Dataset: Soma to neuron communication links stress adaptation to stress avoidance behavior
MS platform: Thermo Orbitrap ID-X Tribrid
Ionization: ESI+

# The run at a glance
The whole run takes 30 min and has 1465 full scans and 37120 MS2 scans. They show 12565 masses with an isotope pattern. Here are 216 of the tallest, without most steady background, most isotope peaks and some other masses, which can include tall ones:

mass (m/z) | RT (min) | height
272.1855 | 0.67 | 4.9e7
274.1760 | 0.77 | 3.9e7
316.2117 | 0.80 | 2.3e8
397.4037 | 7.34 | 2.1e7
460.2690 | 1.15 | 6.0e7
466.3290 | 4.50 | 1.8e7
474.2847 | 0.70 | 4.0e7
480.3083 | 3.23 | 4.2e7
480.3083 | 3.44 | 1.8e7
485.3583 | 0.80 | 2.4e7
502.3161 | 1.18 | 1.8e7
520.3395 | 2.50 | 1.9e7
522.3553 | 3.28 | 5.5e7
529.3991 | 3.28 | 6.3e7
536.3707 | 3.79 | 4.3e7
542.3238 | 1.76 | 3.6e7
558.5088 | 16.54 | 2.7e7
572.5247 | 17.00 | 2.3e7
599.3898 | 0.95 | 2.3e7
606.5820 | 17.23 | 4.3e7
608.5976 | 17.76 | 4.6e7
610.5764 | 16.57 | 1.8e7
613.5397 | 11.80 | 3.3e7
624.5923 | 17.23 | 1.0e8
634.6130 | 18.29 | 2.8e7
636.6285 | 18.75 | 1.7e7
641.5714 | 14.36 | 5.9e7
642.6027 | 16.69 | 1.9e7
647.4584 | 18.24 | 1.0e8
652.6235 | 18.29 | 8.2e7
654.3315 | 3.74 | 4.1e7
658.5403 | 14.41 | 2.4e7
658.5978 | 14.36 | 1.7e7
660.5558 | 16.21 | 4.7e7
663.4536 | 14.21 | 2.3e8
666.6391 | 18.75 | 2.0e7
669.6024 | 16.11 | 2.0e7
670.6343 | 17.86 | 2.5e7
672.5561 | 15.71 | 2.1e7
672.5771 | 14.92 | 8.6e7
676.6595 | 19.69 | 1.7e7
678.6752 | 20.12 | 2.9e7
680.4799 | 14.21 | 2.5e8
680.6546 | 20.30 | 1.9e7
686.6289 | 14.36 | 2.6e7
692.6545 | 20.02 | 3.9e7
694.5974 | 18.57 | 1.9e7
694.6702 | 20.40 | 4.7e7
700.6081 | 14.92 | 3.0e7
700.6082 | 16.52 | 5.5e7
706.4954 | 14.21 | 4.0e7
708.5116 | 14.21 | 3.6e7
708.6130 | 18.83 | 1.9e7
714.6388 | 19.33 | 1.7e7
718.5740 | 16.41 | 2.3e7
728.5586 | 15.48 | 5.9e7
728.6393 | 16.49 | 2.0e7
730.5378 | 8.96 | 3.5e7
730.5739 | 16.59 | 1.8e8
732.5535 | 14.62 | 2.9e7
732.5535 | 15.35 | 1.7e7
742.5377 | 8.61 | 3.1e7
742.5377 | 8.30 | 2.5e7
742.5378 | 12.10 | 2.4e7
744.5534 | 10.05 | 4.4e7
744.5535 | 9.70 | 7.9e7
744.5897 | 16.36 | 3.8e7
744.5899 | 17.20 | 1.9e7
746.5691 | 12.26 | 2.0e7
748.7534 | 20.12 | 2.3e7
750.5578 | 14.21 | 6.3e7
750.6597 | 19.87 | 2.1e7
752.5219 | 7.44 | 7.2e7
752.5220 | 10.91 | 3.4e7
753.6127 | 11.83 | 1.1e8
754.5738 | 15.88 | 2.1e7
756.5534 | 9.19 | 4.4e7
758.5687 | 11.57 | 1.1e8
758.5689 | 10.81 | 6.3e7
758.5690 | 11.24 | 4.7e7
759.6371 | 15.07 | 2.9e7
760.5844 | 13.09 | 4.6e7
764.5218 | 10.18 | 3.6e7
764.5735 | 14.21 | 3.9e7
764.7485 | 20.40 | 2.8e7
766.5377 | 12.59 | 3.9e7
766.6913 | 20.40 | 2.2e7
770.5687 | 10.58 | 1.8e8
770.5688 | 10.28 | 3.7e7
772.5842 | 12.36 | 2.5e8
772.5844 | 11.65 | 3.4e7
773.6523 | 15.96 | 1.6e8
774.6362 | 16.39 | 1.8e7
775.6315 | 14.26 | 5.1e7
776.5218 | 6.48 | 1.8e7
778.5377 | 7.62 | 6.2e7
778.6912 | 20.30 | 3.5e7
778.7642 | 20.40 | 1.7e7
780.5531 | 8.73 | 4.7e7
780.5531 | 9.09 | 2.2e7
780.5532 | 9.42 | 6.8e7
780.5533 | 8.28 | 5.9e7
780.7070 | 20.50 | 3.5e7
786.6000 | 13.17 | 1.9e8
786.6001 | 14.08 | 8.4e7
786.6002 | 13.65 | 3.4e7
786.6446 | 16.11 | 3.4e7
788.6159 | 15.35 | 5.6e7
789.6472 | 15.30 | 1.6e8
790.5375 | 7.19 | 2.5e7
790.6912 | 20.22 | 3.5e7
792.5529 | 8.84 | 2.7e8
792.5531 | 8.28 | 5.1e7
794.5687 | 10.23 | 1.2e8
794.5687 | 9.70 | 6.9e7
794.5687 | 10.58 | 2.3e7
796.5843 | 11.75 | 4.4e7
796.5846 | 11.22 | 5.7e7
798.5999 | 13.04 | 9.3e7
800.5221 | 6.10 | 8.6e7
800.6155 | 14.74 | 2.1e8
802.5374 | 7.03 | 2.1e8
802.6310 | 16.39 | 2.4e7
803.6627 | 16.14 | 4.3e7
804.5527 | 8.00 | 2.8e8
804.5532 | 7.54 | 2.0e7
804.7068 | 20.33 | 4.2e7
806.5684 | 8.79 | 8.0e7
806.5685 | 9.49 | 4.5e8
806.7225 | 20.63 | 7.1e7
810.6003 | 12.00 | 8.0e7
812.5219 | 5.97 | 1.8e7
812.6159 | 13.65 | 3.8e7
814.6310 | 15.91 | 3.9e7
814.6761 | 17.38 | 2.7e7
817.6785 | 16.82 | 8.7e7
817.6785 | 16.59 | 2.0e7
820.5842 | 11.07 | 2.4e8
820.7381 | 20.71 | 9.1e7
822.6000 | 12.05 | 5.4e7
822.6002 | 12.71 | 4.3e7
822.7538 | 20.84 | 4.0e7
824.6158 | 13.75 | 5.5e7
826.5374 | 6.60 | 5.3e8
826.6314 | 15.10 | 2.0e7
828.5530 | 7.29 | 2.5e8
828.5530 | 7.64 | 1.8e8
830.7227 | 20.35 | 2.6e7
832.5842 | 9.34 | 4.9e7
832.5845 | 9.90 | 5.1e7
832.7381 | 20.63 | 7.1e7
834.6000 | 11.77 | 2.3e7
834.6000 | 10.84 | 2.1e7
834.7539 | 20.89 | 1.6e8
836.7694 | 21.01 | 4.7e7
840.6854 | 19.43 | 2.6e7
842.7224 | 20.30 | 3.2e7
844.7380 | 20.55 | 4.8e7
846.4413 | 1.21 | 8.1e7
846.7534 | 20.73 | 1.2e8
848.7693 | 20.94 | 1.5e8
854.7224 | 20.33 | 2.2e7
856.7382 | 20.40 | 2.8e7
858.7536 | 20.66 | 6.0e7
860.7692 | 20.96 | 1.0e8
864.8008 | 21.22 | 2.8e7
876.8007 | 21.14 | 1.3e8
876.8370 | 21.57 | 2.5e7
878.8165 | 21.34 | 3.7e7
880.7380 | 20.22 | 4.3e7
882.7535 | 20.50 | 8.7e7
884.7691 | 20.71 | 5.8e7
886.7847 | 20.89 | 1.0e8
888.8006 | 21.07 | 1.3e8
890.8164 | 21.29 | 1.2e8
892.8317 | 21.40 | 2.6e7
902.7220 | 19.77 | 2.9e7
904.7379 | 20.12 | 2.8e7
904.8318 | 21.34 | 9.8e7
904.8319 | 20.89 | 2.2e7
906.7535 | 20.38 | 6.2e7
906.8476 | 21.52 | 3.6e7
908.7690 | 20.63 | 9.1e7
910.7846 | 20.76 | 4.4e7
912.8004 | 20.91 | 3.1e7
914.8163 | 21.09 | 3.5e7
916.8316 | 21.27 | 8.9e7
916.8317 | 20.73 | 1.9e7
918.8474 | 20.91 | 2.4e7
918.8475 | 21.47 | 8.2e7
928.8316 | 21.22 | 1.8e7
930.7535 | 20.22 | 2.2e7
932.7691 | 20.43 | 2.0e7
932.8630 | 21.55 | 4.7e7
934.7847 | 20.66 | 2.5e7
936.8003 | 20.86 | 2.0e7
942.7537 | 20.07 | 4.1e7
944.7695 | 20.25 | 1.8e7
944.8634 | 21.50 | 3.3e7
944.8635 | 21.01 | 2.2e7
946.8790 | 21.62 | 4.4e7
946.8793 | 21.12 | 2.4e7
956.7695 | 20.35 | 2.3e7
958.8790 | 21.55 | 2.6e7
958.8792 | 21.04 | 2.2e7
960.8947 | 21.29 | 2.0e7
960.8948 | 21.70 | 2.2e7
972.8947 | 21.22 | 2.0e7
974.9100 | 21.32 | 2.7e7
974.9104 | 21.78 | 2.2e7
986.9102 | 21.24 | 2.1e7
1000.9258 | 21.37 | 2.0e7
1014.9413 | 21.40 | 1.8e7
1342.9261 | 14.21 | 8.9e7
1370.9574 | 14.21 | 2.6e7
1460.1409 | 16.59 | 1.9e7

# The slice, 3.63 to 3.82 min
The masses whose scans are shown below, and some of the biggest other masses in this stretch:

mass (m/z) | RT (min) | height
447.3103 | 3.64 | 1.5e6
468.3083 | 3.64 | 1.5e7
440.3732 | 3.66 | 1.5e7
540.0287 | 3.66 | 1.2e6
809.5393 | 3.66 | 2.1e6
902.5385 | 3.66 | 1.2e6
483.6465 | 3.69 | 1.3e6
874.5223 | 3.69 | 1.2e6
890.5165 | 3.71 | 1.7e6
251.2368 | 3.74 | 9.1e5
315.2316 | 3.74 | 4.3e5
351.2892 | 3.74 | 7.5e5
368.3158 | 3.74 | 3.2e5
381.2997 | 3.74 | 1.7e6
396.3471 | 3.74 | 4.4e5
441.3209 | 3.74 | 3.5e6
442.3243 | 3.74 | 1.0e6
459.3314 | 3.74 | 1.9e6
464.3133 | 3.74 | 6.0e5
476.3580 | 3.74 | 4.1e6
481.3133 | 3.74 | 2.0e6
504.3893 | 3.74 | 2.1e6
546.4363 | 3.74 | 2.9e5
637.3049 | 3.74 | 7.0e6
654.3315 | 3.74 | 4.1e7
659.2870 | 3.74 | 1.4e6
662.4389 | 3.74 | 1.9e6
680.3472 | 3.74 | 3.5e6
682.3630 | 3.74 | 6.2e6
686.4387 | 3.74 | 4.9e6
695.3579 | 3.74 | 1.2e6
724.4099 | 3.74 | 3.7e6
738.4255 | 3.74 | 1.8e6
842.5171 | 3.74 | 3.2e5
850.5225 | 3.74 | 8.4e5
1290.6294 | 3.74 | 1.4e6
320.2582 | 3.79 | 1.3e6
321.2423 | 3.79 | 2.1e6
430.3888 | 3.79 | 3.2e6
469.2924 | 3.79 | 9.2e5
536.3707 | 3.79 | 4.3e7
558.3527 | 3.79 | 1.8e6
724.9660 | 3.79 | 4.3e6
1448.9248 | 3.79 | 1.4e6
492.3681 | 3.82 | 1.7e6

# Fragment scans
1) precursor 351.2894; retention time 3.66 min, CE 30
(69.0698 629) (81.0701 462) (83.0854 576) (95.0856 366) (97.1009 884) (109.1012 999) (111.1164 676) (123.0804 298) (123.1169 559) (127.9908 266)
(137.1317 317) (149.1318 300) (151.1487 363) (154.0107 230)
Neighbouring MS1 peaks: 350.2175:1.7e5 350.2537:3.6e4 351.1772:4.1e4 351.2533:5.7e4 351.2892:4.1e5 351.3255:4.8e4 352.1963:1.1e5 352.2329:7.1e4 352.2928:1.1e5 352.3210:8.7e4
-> The ion is C22H39O3+.
Fragment ions: 151.1487 C11H19+; 149.1318 C11H17+; 137.1317 C10H17+; 123.1169 C9H15+; 123.0804 C8H11O+; 111.1164 C8H15+; 109.1012 C8H13+; 97.1009 C7H13+; 95.0856 C7H11+; 83.0854 C6H11+; 81.0701 C6H9+; 69.0698 C5H9+

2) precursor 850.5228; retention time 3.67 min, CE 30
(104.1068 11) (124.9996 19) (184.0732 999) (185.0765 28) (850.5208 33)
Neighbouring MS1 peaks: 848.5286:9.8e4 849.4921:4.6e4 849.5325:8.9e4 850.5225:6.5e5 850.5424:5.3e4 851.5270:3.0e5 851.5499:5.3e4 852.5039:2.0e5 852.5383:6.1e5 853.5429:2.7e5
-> Ion formula probably C46H77NO11P+.
Fragment ions: 850.5208 C46H77NO11P+ precursor; 184.0732 C5H15NO4P+

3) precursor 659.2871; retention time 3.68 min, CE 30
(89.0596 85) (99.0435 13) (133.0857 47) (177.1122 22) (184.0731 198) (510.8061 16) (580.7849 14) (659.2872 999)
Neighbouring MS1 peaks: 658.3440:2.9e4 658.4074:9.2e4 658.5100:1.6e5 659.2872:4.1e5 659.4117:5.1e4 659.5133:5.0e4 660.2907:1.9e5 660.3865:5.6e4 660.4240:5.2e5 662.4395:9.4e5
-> By mass alone: 133.0857 C6H13O3+, 99.0435 C5H7O2+, 89.0596 C4H9O2+. Commonly read as 133.0857 (polyethylene glycol unit), 89.0596 (polyethylene glycol unit), though other structures fit.

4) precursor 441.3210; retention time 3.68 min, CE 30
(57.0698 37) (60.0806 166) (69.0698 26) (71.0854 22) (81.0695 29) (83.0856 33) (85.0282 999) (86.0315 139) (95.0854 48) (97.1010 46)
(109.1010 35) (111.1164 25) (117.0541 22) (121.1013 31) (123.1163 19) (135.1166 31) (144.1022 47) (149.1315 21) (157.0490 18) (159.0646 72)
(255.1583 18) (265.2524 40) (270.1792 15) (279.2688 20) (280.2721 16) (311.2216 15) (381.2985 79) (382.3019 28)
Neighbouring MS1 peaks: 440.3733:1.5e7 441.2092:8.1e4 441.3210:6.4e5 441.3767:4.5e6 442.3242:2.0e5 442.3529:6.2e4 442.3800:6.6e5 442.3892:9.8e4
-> Ion formula probably C25H45O6+. The spectrum may be mixed.
Fragment ions: 381.2985 C23H41O4+ (loss of C2H4O2); 159.0646 C7H11O4+; 97.1010 C7H13+; 95.0854 C7H11+; 85.0282 C4H5O2+

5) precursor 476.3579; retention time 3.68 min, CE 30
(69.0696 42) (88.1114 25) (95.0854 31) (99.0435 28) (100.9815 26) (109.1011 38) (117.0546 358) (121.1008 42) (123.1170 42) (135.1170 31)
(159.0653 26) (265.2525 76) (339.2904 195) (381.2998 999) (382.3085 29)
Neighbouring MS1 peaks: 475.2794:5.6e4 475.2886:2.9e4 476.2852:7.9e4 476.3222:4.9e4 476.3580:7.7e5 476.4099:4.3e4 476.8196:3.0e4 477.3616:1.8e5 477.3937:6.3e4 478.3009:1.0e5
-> Likely formula C25H46O7 ([M+NH4]+, ion C25H50NO7+).
Structure candidates for C25H46O7 [M+NH4]+, most likely first: CCCCCCCCCCCCCCCC(CC(=O)OC(CO)COC(C)=O)OC(C)=O 9%; other 91%
Fragment ions: 381.2998 C23H41O4+; 339.2904 C24H37N+•; 265.2525 C18H33O+; 123.1170 C9H15+; 121.1008 C9H13+; 117.0546 C5H9O3+; 69.0696 C5H9+

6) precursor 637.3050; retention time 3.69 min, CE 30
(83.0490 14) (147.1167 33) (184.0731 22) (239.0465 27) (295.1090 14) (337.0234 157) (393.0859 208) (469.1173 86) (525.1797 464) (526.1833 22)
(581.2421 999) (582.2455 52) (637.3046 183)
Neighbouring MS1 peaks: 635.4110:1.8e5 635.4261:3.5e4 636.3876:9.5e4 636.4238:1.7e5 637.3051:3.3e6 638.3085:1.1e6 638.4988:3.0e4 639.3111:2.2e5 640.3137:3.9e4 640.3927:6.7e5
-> Ion formula probably C33H51O8P2+.
Structure candidates for C33H50O8P2 [M+H]+, most likely first: CC(C)(C)c1ccc(OP2(=O)OCC3(CO2)COP(=O)(Oc2ccc(C(C)(C)C)cc2C(C)(C)C)OC3)c(C(C)(C)C)c1 47%; other 53%
Fragment ions: 637.3046 C33H51O8P2+ precursor; 581.2421 C29H43O8P2+ (loss of C4H8); 525.1797 C25H35O8P2+ (loss of C8H16); 469.1173 C21H27O8P2+ (loss of C12H24); 393.0859 C15H23O8P2+; 337.0234 C11H15O8P2+

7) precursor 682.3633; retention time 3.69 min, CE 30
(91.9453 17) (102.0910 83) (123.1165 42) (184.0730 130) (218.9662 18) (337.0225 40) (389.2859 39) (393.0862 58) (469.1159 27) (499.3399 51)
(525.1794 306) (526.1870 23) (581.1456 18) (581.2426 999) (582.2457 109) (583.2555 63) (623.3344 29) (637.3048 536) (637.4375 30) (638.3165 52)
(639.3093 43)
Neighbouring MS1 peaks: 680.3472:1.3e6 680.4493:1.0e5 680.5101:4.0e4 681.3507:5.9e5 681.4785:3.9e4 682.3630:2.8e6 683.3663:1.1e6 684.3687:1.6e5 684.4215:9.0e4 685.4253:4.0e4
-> Precursor loses C2H7N to 637.3048. By mass alone: 102.0910 C5H12NO+. Tentative formulas, best first: C44H48N3O4+, score 0.28.

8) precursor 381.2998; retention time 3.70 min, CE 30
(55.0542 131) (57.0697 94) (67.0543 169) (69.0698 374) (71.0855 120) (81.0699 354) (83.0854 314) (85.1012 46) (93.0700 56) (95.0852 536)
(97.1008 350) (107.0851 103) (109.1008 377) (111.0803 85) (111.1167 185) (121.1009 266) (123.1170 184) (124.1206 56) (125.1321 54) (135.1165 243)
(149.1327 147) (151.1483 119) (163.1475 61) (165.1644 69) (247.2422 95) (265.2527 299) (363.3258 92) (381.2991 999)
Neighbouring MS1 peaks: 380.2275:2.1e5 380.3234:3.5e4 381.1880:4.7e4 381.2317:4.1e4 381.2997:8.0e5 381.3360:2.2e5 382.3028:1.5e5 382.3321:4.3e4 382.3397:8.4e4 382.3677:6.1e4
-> Elutes with scan 5, whose fragments include this mass, so it may be a piece broken off in the ion source. Going by this scan only: The ion is C23H41O4+. Likely class: Glycerolipids.
Fragment ions: 381.2991 C23H41O4+ precursor; 265.2527 C18H33O+ (loss of C5H8O3); 247.2422 C18H31+ (loss of C5H10O4); 165.1644 C12H21+; 163.1475 C12H19+; 151.1483 C11H19+; 149.1327 C11H17+; 135.1165 C10H15+; 125.1321 C9H17+; 123.1170 C9H15+; 121.1009 C9H13+; 111.1167 C8H15+; 111.0803 C7H11O+; 109.1008 C8H13+; 107.0851 C8H11+; 97.1008 C7H13+; 95.0852 C7H11+; 93.0700 C7H9+; 85.1012 C6H13+; 83.0854 C6H11+; 81.0699 C6H9+; 71.0855 C5H11+; 69.0698 C5H9+; 67.0543 C5H7+; 57.0697 C4H9+; 55.0542 C4H7+

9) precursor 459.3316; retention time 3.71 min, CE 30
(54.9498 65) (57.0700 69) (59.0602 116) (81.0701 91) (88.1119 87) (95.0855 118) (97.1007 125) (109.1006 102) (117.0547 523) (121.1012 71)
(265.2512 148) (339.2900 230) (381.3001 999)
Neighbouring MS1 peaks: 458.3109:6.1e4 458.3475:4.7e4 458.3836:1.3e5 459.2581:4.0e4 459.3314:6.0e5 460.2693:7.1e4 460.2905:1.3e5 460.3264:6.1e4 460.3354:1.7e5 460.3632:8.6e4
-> Elutes with scan 5, and together they fit one molecule, C25H46O7, as [M+NH4]+ there and [M+H]+ here. So this ion is probably C25H47O7+.
Structure candidates for C25H46O7 [M+H]+, most likely first: CCCCCCCCCCCCCCCC(CC(=O)OC(CO)COC(C)=O)OC(C)=O 14%; other 86%
Fragment ions: 381.3001 C23H41O4+ (loss of C2H6O3); 265.2512 C18H33O+ (loss of C7H14O6); 121.1012 C9H13+; 117.0547 C5H9O3+; 109.1006 C8H13+; 97.1007 C7H13+; 95.0855 C7H11+; 81.0701 C6H9+; 57.0700 C4H9+

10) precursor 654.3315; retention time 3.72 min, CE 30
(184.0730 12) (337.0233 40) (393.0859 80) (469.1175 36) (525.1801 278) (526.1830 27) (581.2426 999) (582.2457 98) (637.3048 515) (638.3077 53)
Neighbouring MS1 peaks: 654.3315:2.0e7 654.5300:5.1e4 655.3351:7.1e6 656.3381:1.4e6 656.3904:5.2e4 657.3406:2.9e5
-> Elutes with scan 6, and the two masses fit one molecule, C33H50O8P2, as [M+H]+ there and [M+NH4]+ here. Tentatively CC(C)(C)c1ccc(OP2(=O)OCC3(CO2)COP(=O)(Oc2ccc(C(C)(C)C)cc2C(C)(C)C)OC3)c(C(C)(C)C)c1 or a related isomer (C33H50O8P2, [M+NH4]+). A better scan would help confirm this.
Structure candidates for C33H50O8P2 [M+NH4]+, most likely first: CC(C)(C)c1ccc(OP2(=O)OCC3(CO2)COP(=O)(Oc2ccc(C(C)(C)C)cc2C(C)(C)C)OC3)c(C(C)(C)C)c1 36%; CC(C)(C)c1cccc(C(C)(C)C)c1OP1(=O)OCC2(CO1)COP(=O)(Oc1c(C(C)(C)C)cccc1C(C)(C)C)OC2 (in silico) 5%; other 59%
Fragment ions: 637.3048 C33H51O8P2+ (loss of NH3); 581.2426 C29H43O8P2+ (loss of C4H11N); 525.1801 C25H35O8P2+ (loss of C8H19N); 393.0859 C15H23O8P2+; 337.0233 C11H15O8P2+

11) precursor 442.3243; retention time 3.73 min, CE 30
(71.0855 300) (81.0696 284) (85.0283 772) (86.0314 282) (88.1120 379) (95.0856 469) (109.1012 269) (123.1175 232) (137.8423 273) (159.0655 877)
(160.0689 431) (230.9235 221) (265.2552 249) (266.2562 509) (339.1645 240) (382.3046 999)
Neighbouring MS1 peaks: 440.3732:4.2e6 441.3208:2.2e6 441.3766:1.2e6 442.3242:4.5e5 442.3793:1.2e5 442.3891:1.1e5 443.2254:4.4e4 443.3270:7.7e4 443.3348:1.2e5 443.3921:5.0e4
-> The ion is C25H45O6+. What was isolated is the M+1 isotope of that ion.

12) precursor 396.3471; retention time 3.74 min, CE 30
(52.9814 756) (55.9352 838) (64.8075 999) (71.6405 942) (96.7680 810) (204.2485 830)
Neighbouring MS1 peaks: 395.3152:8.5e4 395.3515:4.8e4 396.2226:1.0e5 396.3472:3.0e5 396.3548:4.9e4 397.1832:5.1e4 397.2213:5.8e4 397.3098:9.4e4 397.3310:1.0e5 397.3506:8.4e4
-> Ion formula probably C24H46NO3+. A better scan would help confirm this. Some main peaks are unassigned, so the spectrum may be mixed.

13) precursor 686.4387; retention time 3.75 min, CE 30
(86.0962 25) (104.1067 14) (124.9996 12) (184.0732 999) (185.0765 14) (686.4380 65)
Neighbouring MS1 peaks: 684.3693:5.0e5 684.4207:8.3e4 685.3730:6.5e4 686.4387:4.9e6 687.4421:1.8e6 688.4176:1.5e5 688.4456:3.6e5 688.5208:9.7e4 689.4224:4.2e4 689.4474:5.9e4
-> Probably PS O-30:4, C36H64NO9P, as [M+H]+.
Fragment ions: 686.4380 C36H65NO9P+ precursor; 184.0732 C5H15NO4P+

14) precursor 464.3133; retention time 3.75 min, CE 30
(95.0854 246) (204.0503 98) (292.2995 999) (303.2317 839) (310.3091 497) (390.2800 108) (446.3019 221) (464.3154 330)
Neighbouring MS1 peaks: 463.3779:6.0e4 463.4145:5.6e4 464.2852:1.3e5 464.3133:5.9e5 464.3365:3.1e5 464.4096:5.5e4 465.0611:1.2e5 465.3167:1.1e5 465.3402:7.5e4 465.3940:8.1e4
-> Tentatively the lipid LPE O-18:2 (C23H46NO6P, [M+H]+). The spectrum may be mixed.
Fragment ions: 464.3154 C23H47NO6P+ precursor; 446.3019 C23H45NO5P+ (loss of H2O); 310.3091 C20H40NO+ (loss of C3H7O5P); 303.2317 C20H31O2+; 292.2995 C20H38N+ (loss of C3H9O6P); 95.0854 C7H11+

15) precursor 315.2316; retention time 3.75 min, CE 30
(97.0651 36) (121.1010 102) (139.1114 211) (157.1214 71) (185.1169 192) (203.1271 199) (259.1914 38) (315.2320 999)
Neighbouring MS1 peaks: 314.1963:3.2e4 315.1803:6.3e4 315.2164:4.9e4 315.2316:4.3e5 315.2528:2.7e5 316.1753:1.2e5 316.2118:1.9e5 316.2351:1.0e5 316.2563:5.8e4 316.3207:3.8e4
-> Ion formula probably C21H31O2+.

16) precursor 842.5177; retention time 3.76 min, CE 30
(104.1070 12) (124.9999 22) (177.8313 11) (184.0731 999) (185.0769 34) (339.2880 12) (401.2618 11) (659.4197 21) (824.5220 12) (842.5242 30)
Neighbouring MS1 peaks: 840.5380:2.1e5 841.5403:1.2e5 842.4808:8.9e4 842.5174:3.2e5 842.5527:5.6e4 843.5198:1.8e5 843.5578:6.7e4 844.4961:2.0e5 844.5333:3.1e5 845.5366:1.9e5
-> Ion formula probably C44H77NO12P+.
Structure candidates for C44H76NO12P [M+H]+, most likely first: CCCCCC(O)C=CC1C(O)CC(O)C1CC=CCC(=O)OCC(COP(=O)([O-])OCC[N+](C)(C)C)OC(=O)CCCCCCCCc1oc(CCC)c(C)c1C 13%; CCCCCC(O)C=CC1C(O)CC(O)C1CC=CCC(=O)OC(COC(=O)CCCCCCCCc1oc(CCC)c(C)c1C)COP(=O)([O-])OCC[N+](C)(C)C 11%; other 76%
Fragment ions: 842.5242 C44H77NO12P+ precursor; 184.0731 C5H15NO4P+

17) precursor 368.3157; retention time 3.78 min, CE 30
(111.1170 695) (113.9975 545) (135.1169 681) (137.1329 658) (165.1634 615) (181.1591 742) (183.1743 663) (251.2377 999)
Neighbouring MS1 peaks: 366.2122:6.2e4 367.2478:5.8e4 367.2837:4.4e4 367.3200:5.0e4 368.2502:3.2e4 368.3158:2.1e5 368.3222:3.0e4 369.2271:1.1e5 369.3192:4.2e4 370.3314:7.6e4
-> Ion formula probably C22H42NO3+.
Structure candidates for C22H42NO3 [M]+, most likely first: CCCCCCOC(=O)C[N+](C)(C)CCOC1CC2CCC1(C)C2(C)C 11%; other 89%
Fragment ions: 183.1743 C12H23O+ (loss of C10H19NO2); 181.1591 C12H21O+ (loss of C10H21NO2); 165.1634 C12H21+; 137.1329 C10H17+; 135.1169 C10H15+; 111.1170 C8H15+

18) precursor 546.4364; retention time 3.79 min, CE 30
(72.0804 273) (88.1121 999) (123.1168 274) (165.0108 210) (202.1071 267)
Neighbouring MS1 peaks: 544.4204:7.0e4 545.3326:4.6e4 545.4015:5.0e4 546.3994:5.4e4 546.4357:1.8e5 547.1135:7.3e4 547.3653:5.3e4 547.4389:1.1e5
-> Tentative formulas, best first: C30H60NO7+, score 0.84. If C30H60NO7+: assigned ions: 202.1071 C9H16NO4+, 123.1168 C9H15+.

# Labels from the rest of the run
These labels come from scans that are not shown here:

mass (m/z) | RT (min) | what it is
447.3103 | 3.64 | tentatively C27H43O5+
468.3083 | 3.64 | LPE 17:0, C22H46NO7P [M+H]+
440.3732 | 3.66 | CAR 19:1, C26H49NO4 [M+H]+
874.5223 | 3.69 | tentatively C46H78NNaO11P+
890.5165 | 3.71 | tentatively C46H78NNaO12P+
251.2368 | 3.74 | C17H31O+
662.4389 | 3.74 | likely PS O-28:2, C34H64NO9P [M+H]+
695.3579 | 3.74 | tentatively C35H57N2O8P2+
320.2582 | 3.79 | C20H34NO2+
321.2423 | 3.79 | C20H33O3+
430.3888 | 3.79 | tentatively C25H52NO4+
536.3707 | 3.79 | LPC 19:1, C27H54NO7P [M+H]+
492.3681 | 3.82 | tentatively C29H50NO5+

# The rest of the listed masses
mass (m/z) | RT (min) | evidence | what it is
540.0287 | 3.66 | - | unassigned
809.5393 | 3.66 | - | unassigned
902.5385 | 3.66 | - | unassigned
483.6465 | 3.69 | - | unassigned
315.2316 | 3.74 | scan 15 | tentatively C21H31O2+
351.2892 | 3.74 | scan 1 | C22H39O3+
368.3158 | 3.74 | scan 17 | tentatively C22H42NO3+
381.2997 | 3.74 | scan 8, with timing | C23H41O4+, probably an in-source fragment of the molecule that gives 476.3580 (C25H46O7)
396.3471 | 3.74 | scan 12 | tentatively C24H46NO3+ (the spectrum may be mixed)
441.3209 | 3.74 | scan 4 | tentatively C25H45O6+ (the spectrum may be mixed)
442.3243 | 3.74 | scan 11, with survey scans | probably an isotope peak of 441.3209
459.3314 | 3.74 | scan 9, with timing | probably [M+H]+ of the molecule that gives 476.3580 (C25H46O7)
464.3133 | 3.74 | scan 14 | tentatively LPE O-18:2, C23H46NO6P [M+H]+ (the spectrum may be mixed)
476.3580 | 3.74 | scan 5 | probably C25H46O7 [M+NH4]+
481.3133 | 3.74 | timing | probably [M+Na]+ of the molecule that gives 476.3580 (C25H46O7)
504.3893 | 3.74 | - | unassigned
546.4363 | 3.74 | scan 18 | unassigned
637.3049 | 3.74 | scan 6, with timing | probably [M+H]+ of the molecule that gives 654.3315 (C33H50O8P2), usually a lab contaminant
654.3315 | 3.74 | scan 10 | tentatively CC(C)(C)c1ccc(OP2(=O)OCC3(CO2)COP(=O)(Oc2ccc(C(C)(C)C)cc2C(C)(C)C)OC3)c(C(C)(C)C)c1 or an isomer, C33H50O8P2 [M+NH4]+, usually a lab contaminant
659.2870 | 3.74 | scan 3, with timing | probably [M+Na]+ of the molecule that gives 654.3315 (C33H50O8P2), usually a lab contaminant
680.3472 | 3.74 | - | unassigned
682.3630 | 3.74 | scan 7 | unassigned
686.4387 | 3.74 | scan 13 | likely PS O-30:4, C36H64NO9P [M+H]+
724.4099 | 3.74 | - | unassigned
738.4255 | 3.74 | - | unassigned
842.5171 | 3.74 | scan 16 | tentatively C44H77NO12P+
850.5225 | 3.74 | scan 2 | tentatively C46H77NO11P+
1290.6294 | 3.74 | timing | probably [2M+NH4]+ of the molecule that gives 654.3315 (C33H50O8P2), usually a lab contaminant
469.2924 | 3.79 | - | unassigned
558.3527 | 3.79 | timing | probably [M+Na]+ of the molecule that gives 536.3707 (LPC 19:1)
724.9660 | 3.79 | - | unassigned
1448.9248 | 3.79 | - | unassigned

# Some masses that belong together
- At 3.74 min, 4 masses probably come from one molecule, tentatively CC(C)(C)c1ccc(OP2(=O)OCC3(CO2)COP(=O)(Oc2ccc(C(C)(C)C)cc2C(C)(C)C)OC3)c(C(C)(C)C)c1 or an isomer (C33H50O8P2), usually a lab contaminant: 654.3315 [M+NH4]+, 637.3049 [M+H]+, 659.2870 [M+Na]+ and 1290.6294 [2M+NH4]+.
- At 3.74 min, 4 masses probably come from one molecule, C25H46O7: 476.3580 [M+NH4]+, 459.3314 [M+H]+, 481.3133 [M+Na]+ and 381.2997 fragment.
- At 3.79 min, 2 masses probably come from one molecule, LPC 19:1 (C27H54NO7P): 536.3707 [M+H]+ and 558.3527 [M+Na]+.